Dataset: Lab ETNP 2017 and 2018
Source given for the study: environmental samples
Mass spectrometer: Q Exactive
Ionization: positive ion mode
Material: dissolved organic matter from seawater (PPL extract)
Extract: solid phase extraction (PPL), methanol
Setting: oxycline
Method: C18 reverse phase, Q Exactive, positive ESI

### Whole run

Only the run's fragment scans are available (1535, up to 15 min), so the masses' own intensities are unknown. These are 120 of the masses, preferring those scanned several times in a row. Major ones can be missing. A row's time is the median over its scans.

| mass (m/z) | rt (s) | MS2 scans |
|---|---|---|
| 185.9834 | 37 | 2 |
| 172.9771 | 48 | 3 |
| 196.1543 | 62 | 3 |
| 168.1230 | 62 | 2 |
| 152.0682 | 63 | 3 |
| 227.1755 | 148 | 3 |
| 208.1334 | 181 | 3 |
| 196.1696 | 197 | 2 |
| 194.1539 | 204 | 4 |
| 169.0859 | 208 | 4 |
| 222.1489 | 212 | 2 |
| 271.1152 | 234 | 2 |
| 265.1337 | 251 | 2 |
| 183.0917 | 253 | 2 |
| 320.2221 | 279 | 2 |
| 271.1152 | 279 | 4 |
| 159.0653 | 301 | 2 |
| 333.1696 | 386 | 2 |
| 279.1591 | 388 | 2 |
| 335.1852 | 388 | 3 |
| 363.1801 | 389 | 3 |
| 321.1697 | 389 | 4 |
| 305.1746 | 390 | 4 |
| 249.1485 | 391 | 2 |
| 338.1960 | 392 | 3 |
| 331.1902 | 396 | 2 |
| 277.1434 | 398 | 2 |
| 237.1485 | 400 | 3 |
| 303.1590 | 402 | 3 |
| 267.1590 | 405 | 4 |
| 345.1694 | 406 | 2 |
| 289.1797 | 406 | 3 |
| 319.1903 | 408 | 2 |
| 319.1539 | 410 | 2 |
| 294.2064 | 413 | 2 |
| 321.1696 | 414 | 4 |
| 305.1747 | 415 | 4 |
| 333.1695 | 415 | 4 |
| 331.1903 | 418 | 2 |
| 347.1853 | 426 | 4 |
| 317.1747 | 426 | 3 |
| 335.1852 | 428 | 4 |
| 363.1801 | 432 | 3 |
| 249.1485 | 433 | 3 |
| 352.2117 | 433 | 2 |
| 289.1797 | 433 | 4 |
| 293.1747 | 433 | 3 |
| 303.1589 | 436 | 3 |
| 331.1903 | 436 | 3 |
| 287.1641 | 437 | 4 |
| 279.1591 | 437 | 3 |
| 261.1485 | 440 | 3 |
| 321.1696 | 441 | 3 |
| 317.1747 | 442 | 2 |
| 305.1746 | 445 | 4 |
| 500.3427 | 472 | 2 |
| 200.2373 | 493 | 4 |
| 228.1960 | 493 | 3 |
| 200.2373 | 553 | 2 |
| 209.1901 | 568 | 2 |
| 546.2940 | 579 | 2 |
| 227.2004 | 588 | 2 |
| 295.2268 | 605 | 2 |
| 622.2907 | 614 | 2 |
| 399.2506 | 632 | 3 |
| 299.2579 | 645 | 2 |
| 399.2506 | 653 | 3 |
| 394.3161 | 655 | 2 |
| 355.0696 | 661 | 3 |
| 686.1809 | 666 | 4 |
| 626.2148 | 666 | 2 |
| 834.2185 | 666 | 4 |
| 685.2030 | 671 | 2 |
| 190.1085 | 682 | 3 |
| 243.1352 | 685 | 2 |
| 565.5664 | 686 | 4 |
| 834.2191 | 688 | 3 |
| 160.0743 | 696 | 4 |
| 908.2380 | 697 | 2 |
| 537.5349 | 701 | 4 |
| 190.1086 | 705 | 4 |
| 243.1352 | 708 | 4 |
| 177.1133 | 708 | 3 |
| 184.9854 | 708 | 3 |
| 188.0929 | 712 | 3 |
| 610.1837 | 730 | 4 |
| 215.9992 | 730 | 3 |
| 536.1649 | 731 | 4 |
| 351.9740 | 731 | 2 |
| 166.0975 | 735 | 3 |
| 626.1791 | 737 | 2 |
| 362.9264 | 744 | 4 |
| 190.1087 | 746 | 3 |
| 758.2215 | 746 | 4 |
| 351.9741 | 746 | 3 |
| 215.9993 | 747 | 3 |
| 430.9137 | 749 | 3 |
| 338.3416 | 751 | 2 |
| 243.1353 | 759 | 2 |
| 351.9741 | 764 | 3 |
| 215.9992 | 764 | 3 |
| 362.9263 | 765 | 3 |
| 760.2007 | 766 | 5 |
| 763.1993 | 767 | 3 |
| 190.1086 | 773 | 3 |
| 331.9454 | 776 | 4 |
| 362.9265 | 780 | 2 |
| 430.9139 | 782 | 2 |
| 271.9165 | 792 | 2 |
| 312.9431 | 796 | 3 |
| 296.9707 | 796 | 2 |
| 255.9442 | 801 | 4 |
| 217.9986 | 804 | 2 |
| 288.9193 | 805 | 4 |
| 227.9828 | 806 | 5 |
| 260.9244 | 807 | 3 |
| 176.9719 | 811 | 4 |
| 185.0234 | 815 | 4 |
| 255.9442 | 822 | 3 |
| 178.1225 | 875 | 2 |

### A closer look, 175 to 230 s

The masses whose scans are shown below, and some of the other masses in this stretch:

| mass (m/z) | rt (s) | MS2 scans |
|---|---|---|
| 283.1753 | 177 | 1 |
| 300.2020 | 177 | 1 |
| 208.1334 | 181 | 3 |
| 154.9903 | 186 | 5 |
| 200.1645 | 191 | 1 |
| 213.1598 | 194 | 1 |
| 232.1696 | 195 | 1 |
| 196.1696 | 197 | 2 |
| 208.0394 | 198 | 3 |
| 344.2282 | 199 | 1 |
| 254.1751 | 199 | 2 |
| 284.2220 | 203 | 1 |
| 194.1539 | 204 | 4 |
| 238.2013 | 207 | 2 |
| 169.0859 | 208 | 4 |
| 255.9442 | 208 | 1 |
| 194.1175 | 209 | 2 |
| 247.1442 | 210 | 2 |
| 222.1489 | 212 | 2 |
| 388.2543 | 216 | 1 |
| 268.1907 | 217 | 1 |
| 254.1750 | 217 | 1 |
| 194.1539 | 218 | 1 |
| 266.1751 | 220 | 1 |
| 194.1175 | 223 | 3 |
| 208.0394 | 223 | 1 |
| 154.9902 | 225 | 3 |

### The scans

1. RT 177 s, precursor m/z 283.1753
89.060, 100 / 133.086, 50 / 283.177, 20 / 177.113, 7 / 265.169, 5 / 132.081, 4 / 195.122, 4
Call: [M+H]+ of C12H26O7, probably Hexaethylene glycol, OCCOCCOCCOCCOCCOCCO.
Possible structures for C12H26O7 [M+H]+ (probability):
Hexaethylene glycol, OCCOCCOCCOCCOCCOCCO 0.83
other 0.17
Fragment ions:
283.177: C12H27O7+ (precursor)
177.113: C8H17O4+ (piece *CCOCCOCCOCCO)
133.086: C6H13O3+ (piece *CCOCCOCCO)
89.060: C4H9O2+ (piece *CCOCCO)

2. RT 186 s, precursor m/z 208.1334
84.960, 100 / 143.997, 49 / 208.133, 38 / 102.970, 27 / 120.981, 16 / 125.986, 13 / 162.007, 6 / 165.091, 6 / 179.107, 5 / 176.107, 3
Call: Composition C12H18NO2+; not identified further. This scan alone may not settle the call. Some main peaks are unassigned, so the spectrum may be mixed.

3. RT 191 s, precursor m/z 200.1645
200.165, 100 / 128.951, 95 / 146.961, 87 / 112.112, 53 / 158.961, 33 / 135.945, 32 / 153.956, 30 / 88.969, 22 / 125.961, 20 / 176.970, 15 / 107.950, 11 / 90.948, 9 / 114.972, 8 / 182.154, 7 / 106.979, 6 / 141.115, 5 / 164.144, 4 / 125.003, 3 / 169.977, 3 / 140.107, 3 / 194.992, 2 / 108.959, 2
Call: Best ion formula, uncertain: C11H22NO2+. May be an in-source fragment. Some main peaks are unassigned, so the spectrum may be mixed.

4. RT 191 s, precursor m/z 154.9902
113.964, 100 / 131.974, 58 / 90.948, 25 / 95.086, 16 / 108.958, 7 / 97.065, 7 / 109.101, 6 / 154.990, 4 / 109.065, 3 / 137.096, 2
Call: Probably not a sample metabolite as such: iron adduct ion, FeC4H7N2O+.

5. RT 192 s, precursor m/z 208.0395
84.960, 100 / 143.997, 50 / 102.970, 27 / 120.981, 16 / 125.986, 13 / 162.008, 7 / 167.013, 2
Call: Probably not a sample metabolite as such: calcium adduct ion, CaC7H10N3O2+.

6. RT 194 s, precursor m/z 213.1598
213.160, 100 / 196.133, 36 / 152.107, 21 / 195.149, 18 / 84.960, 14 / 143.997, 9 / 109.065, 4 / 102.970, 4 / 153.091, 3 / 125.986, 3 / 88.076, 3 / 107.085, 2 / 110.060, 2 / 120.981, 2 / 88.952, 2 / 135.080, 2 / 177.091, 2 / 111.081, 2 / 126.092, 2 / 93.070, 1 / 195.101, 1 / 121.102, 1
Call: Composition C11H21N2O2+; not identified further.
Fragment ions:
213.160: C11H21N2O2+ (precursor)
196.133: C11H18NO2+ loss of NH3
195.149: C11H19N2O+ loss of H2O
153.091: C9H13O2+ loss of C2H8N2
152.107: C9H14NO+ loss of C2H7NO
135.080: C9H11O+
126.092: C7H12NO+ loss of C4H9NO
111.081: C7H11O+ loss of C4H10N2O
110.060: C6H8NO+ loss of C5H13NO
109.065: C7H9O+ loss of C4H12N2O
107.085: C8H11+ loss of C3H10N2O2
88.076: C4H10NO+ loss of C7H11NO

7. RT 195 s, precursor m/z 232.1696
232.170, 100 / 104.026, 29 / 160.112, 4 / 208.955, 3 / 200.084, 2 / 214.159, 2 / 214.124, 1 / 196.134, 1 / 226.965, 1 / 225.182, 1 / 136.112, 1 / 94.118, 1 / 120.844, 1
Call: Best ion formula, uncertain: C15H22NO+.
Possible structures for C15H21NO [M+H]+ (probability):
1-(4-phenylpiperidin-4-yl)butan-1-one, CCCC(=O)C1(c2ccccc2)CCNCC1 0.15
CCC(=O)C1CCC(C)c2ccc(C)nc2C1 0.07
C=C(C)C1(O)CCC(C)c2ccc(C)nc2C1 (in silico) 0.04
other 0.74
Fragment ions:
232.170: C15H22NO+ (precursor)
214.159: C15H20N+ loss of H2O
160.112: C11H14N+ loss of C4H8O
104.026: C7H4O+•

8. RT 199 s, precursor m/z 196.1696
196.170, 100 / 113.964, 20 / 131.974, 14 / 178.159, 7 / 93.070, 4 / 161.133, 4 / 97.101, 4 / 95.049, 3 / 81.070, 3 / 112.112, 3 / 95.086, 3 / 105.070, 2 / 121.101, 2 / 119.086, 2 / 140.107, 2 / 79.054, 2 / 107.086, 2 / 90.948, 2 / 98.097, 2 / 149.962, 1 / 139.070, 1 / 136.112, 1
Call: Best ion formula, uncertain: C12H22NO+.
Fragment ions:
196.170: C12H22NO+ (precursor)
178.159: C12H20N+ loss of H2O
161.133: C12H17+ loss of H2O + NH3
140.107: C8H14NO+ loss of C4H8
136.112: C9H14N+ loss of C3H8O
121.101: C9H13+ loss of C3H9NO
119.086: C9H11+
112.112: C7H14N+ loss of C5H8O
107.086: C8H11+ loss of C4H11NO
105.070: C8H9+
98.097: C6H12N+ loss of C6H10O
97.101: C7H13+ loss of C5H9NO
95.086: C7H11+ loss of C5H11NO
95.049: C6H7O+ loss of C6H15N
93.070: C7H9+ loss of C5H13NO
81.070: C6H9+ loss of C6H13NO
79.054: C6H7+ loss of C6H15NO

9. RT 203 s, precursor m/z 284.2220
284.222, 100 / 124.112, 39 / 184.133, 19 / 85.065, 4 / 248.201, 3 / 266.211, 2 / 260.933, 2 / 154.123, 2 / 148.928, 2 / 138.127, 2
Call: Composition C16H30NO3+; not identified further.
Fragment ions:
284.222: C16H30NO3+ (precursor)
266.211: C16H28NO2+ loss of H2O
248.201: C16H26NO+ loss of 2 H2O
184.133: C10H18NO2+ loss of C6H12O
154.123: C9H16NO+ loss of C7H14O2
138.127: C9H16N+ loss of C7H14O3
124.112: C8H14N+ loss of C8H16O3
85.065: C5H9O+ loss of C11H21NO2

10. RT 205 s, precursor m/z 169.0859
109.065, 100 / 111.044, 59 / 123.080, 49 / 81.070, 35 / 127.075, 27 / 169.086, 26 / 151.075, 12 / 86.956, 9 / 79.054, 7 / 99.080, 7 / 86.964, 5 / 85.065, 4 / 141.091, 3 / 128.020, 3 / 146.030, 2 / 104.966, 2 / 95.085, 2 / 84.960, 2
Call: C9H13O3+; most likely C9H12O3 as [M+H]+. No structure assigned.
Possible structures for C9H12O3 [M+H]+ (probability):
3-methyl-2-(3-oxobutyl)-2H-furan-5-one, CC(=O)CCC1OC(=O)C=C1C 0.13
3,5-dimethyl-5-(2-oxopropyl)furan-2-one, CC(=O)CC1(C)C=C(C)C(=O)O1 0.05
CC(=O)CCC1=C(C)COC1=O (in silico) 0.04
other 0.78
Fragment ions:
169.086: C9H13O3+ (precursor)
151.075: C9H11O2+ loss of H2O
127.075: C7H11O2+ loss of C2H2O
123.080: C8H11O+ loss of CH2O2
111.044: C6H7O2+ loss of C3H6O
109.065: C7H9O+ loss of C2H4O2
99.080: C6H11O+ loss of C3H2O2
85.065: C5H9O+ loss of C4H4O2
81.070: C6H9+ loss of C3H4O3
79.054: C6H7+ loss of C3H6O3

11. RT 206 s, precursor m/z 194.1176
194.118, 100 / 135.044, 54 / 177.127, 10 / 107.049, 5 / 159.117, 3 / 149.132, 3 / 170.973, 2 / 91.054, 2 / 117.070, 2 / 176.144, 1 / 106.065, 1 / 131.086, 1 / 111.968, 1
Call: Composition C11H16NO2+; not identified further.
Fragment ions:
194.118: C11H16NO2+ (precursor)
135.044: C8H7O2+ loss of C3H9N
107.049: C7H7O+ loss of C4H9NO

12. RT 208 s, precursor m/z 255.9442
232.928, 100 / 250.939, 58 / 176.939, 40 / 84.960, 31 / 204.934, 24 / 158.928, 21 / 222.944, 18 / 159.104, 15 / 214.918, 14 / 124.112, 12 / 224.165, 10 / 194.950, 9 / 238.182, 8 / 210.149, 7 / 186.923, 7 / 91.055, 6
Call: Reads as inorganic or metal-containing ion.

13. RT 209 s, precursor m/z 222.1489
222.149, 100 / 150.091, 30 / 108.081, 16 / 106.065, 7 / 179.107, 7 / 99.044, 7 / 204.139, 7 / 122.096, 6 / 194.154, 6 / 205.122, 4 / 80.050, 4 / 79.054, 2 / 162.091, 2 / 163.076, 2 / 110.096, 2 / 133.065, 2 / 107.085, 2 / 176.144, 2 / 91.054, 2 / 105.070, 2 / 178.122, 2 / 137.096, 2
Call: Composition C13H20NO2+; not identified further.
Fragment ions:
222.149: C13H20NO2+ (precursor)
205.122: C13H17O2+ loss of NH3
204.139: C13H18NO+ loss of H2O
194.154: C12H20NO+ loss of CO
179.107: C11H15O2+ loss of C2H5N
178.122: C11H16NO+ loss of C2H4O
176.144: C12H18N+ loss of CH2O2
163.076: C10H11O2+ loss of C3H9N
162.091: C10H12NO+ loss of C3H8O
150.091: C9H12NO+ loss of C4H8O
137.096: C9H13O+ loss of C4H7NO
133.065: C9H9O+ loss of C4H11NO
122.096: C8H12N+ loss of C5H8O2
110.096: C7H12N+ loss of C6H8O2
108.081: C7H10N+ loss of C6H10O2
107.085: C8H11+ loss of C5H9NO2
106.065: C7H8N+ loss of C6H12O2
105.070: C8H9+ loss of C5H11NO2
99.044: C5H7O2+ loss of C8H13N
91.054: C7H7+ loss of C6H13NO2
80.050: C5H6N+ loss of C8H14O2
79.054: C6H7+ loss of C7H13NO2

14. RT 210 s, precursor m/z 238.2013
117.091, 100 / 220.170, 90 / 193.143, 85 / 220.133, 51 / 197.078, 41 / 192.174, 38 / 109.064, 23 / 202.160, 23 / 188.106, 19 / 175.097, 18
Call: Best ion formula, uncertain: C11H28NO4+. This scan alone may not settle the call.

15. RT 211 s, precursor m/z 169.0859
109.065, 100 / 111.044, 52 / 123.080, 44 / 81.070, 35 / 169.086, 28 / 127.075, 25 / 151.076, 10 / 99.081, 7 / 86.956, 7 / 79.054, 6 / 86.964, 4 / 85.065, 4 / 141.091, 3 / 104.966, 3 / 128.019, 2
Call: C9H13O3+; most likely C9H12O3 as [M+H]+. No structure assigned.
Possible structures for C9H12O3 [M+H]+ (probability):
3-methyl-2-(3-oxobutyl)-2H-furan-5-one, CC(=O)CCC1OC(=O)C=C1C 0.27
3,5-dimethyl-5-(2-oxopropyl)furan-2-one, CC(=O)CC1(C)C=C(C)C(=O)O1 0.14
CC(=O)CCC1=C(C)COC1=O (in silico) 0.05
other 0.54
Fragment ions:
169.086: C9H13O3+ (precursor)
151.076: C9H11O2+ loss of H2O
127.075: C7H11O2+ loss of C2H2O
123.080: C8H11O+ loss of CH2O2
111.044: C6H7O2+ loss of C3H6O
109.065: C7H9O+ loss of C2H4O2
99.081: C6H11O+ loss of C3H2O2
85.065: C5H9O+ loss of C4H4O2
81.070: C6H9+ loss of C3H4O3
79.054: C6H7+ loss of C3H6O3

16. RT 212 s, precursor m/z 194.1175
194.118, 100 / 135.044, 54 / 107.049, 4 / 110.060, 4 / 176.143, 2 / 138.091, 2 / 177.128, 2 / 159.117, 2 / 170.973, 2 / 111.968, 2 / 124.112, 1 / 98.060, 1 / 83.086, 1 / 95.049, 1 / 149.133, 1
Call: Composition C11H16NO2+; not identified further.
Fragment ions:
194.118: C11H16NO2+ (precursor)
138.091: C8H12NO+ loss of C3H4O
135.044: C8H7O2+ loss of C3H9N
110.060: C6H8NO+ loss of C5H8O
107.049: C7H7O+ loss of C4H9NO

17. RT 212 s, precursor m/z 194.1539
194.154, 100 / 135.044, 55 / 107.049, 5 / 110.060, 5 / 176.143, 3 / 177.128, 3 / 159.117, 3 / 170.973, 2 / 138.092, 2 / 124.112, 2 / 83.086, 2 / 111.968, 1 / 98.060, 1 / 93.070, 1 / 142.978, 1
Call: Best ion formula, uncertain: C12H20NO+. May be an in-source fragment.

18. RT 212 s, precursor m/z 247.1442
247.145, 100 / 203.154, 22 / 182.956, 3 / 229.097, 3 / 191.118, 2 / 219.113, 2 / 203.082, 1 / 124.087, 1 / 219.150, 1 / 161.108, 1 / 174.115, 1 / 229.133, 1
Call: Composition C14H19N2O2+; not identified further.
Fragment ions:
247.145: C14H19N2O2+ (precursor)
219.150: C13H19N2O+ loss of CO
219.113: C12H15N2O2+ loss of C2H4
203.154: C13H19N2+ loss of CO2
203.082: C11H11N2O2+ loss of C3H8
191.118: C11H15N2O+ loss of C3H4O
161.108: C10H13N2+ loss of C4H6O2

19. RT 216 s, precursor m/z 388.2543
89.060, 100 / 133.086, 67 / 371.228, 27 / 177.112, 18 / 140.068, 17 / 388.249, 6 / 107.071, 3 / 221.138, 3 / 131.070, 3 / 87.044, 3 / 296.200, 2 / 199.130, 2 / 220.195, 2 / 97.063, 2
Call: [M+NH4]+ of C16H34O9, probably Octaethylene glycol, OCCOCCOCCOCCOCCOCCOCCOCCO. Class: Organooxygen compounds.
Possible structures for C16H34O9 [M+NH4]+ (probability):
Octaethylene glycol, OCCOCCOCCOCCOCCOCCOCCOCCO 0.90
other 0.10
Fragment ions:
371.228: C16H35O9+ loss of NH3
177.112: C8H17O4+ (piece *CCOCCOCCOCCO)
133.086: C6H13O3+ (piece *CCOCCOCCO)
89.060: C4H9O2+ (piece *CCOCCO)

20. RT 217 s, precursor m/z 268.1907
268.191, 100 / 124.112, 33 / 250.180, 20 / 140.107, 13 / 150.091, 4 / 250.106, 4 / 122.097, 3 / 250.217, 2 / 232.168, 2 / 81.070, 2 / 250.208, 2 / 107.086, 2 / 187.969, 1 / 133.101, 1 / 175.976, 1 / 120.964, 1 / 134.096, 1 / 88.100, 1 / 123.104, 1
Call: C15H26NO3+; most likely C15H25NO3 as [M+H]+. No structure assigned.
Fragment ions:
268.191: C15H26NO3+ (precursor)
250.180: C15H24NO2+ loss of H2O
150.091: C9H12NO+ loss of C6H14O2
140.107: C8H14NO+ loss of C7H12O2
124.112: C8H14N+ loss of C7H12O3
122.097: C8H12N+ loss of C7H14O3
107.086: C8H11+ loss of C7H15NO3
81.070: C6H9+ loss of C9H17NO3

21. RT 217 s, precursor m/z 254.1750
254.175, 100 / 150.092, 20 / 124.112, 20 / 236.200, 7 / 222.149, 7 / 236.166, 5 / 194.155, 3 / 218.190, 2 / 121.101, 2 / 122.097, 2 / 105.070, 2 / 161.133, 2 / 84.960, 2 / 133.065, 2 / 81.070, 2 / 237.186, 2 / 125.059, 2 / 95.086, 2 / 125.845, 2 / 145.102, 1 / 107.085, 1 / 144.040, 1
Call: Composition C14H24NO3+; not identified further.
Possible structures for C14H23NO3 [M+H]+ (probability):
COCC1(CO)C(=O)C2(C3CCC3)CCN1CC2 0.17
COCC1(CO)C(=O)C2CCN1C(C1CCC1)C2 0.07
other 0.76
Fragment ions:
254.175: C14H24NO3+ (precursor)
236.166: C14H22NO2+ loss of H2O
222.149: C13H20NO2+ loss of CH4O
194.155: C12H20NO+ loss of C2H4O2
161.133: C12H17+ loss of C2H7NO3
150.092: C9H12NO+ loss of C5H12O2
145.102: C11H13+
133.065: C9H9O+
125.059: C7H9O2+ loss of C7H15NO
124.112: C8H14N+ loss of C6H10O3
122.097: C8H12N+ loss of C6H12O3
121.101: C9H13+ loss of C5H11NO3
107.085: C8H11+ loss of C6H13NO3
105.070: C8H9+ loss of C6H15NO3
95.086: C7H11+ loss of C7H13NO3
81.070: C6H9+ loss of C8H15NO3

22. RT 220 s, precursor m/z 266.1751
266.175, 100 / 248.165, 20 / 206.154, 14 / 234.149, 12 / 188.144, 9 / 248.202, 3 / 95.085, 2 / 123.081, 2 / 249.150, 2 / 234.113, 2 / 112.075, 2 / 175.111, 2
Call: Composition C15H24NO3+; not identified further.
Fragment ions:
266.175: C15H24NO3+ (precursor)
248.165: C15H22NO2+ loss of H2O
234.149: C14H20NO2+ loss of CH4O
206.154: C13H20NO+ loss of C2H4O2
188.144: C13H18N+ loss of C2H6O3
175.111: C12H15O+ loss of C3H9NO2
123.081: C8H11O+ loss of C7H13NO2
112.075: C6H10NO+ loss of C9H14O2
95.085: C7H11+ loss of C8H13NO3

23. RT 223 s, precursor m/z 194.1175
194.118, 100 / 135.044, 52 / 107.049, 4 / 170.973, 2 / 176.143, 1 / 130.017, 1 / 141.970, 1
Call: Composition C11H16NO2+; not identified further.
Fragment ions:
194.118: C11H16NO2+ (precursor)
135.044: C8H7O2+ loss of C3H9N
107.049: C7H7O+ loss of C4H9NO

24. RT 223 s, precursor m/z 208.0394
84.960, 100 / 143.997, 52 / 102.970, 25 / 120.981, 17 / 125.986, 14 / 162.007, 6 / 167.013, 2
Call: Probably not a sample metabolite as such: calcium adduct ion, CaC7H10N3O2+.

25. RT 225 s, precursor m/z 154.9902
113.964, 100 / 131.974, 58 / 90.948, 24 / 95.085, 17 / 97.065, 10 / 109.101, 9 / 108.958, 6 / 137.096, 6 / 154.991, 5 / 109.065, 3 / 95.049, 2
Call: Probably not a sample metabolite as such: iron adduct ion, FeC4H7N2O+.

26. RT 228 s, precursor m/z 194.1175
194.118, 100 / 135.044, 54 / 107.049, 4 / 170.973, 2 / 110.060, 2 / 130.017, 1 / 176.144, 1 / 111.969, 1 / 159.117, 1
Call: Composition C11H16NO2+; not identified further.
Fragment ions:
194.118: C11H16NO2+ (precursor)
135.044: C8H7O2+ loss of C3H9N
107.049: C7H7O+ loss of C4H9NO

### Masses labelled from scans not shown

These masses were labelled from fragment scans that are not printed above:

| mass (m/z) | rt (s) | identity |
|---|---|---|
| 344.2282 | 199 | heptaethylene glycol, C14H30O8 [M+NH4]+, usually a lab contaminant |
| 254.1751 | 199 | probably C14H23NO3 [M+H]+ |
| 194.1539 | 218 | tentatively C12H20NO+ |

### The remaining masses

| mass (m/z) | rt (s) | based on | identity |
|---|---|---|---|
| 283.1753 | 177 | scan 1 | likely Hexaethylene glycol, C12H26O7 [M+H]+, usually a lab contaminant |
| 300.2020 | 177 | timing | probably [M+NH4]+ of the molecule that gives 283.1753 (likely Hexaethylene glycol), usually a lab contaminant |
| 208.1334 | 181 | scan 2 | probably C12H18NO2+ (the spectrum may be mixed) |
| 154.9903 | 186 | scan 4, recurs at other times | probably an iron adduct ion (perhaps background, or a peak's tail) |
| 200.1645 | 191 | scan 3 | tentatively C11H22NO2+ (the spectrum may be mixed) |
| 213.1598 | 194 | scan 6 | C11H21N2O2+ |
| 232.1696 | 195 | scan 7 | tentatively C15H22NO+ |
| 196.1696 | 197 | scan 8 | tentatively C12H22NO+ |
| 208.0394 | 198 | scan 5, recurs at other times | probably a calcium adduct ion (perhaps background, or a peak's tail) |
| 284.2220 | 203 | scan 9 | C16H30NO3+ |
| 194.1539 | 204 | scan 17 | tentatively C12H20NO+ |
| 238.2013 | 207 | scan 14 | tentatively C11H28NO4+ |
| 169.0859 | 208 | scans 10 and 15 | probably C9H12O3 [M+H]+ |
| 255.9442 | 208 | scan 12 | probably an inorganic or metal-containing ion |
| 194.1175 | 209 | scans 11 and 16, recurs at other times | C11H16NO2+ (perhaps background, or a peak's tail) |
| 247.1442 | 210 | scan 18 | C14H19N2O2+ |
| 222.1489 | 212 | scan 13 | C13H20NO2+ |
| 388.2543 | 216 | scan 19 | likely Octaethylene glycol, C16H34O9 [M+NH4]+, usually a lab contaminant |
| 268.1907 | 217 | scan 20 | probably C15H25NO3 [M+H]+ |
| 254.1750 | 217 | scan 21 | C14H24NO3+ |
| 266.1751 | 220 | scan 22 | C15H24NO3+ |
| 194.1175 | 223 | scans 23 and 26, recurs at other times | C11H16NO2+ (perhaps background, or a peak's tail) |
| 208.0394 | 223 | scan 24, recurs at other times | probably a calcium adduct ion (perhaps background, or a peak's tail) |
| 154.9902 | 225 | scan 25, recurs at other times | probably an iron adduct ion (perhaps background, or a peak's tail) |

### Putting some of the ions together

- At 177 s, 2 masses probably come from one molecule, likely Hexaethylene glycol (C12H26O7), usually a lab contaminant: 283.1753 [M+H]+ and 300.2020 [M+NH4]+.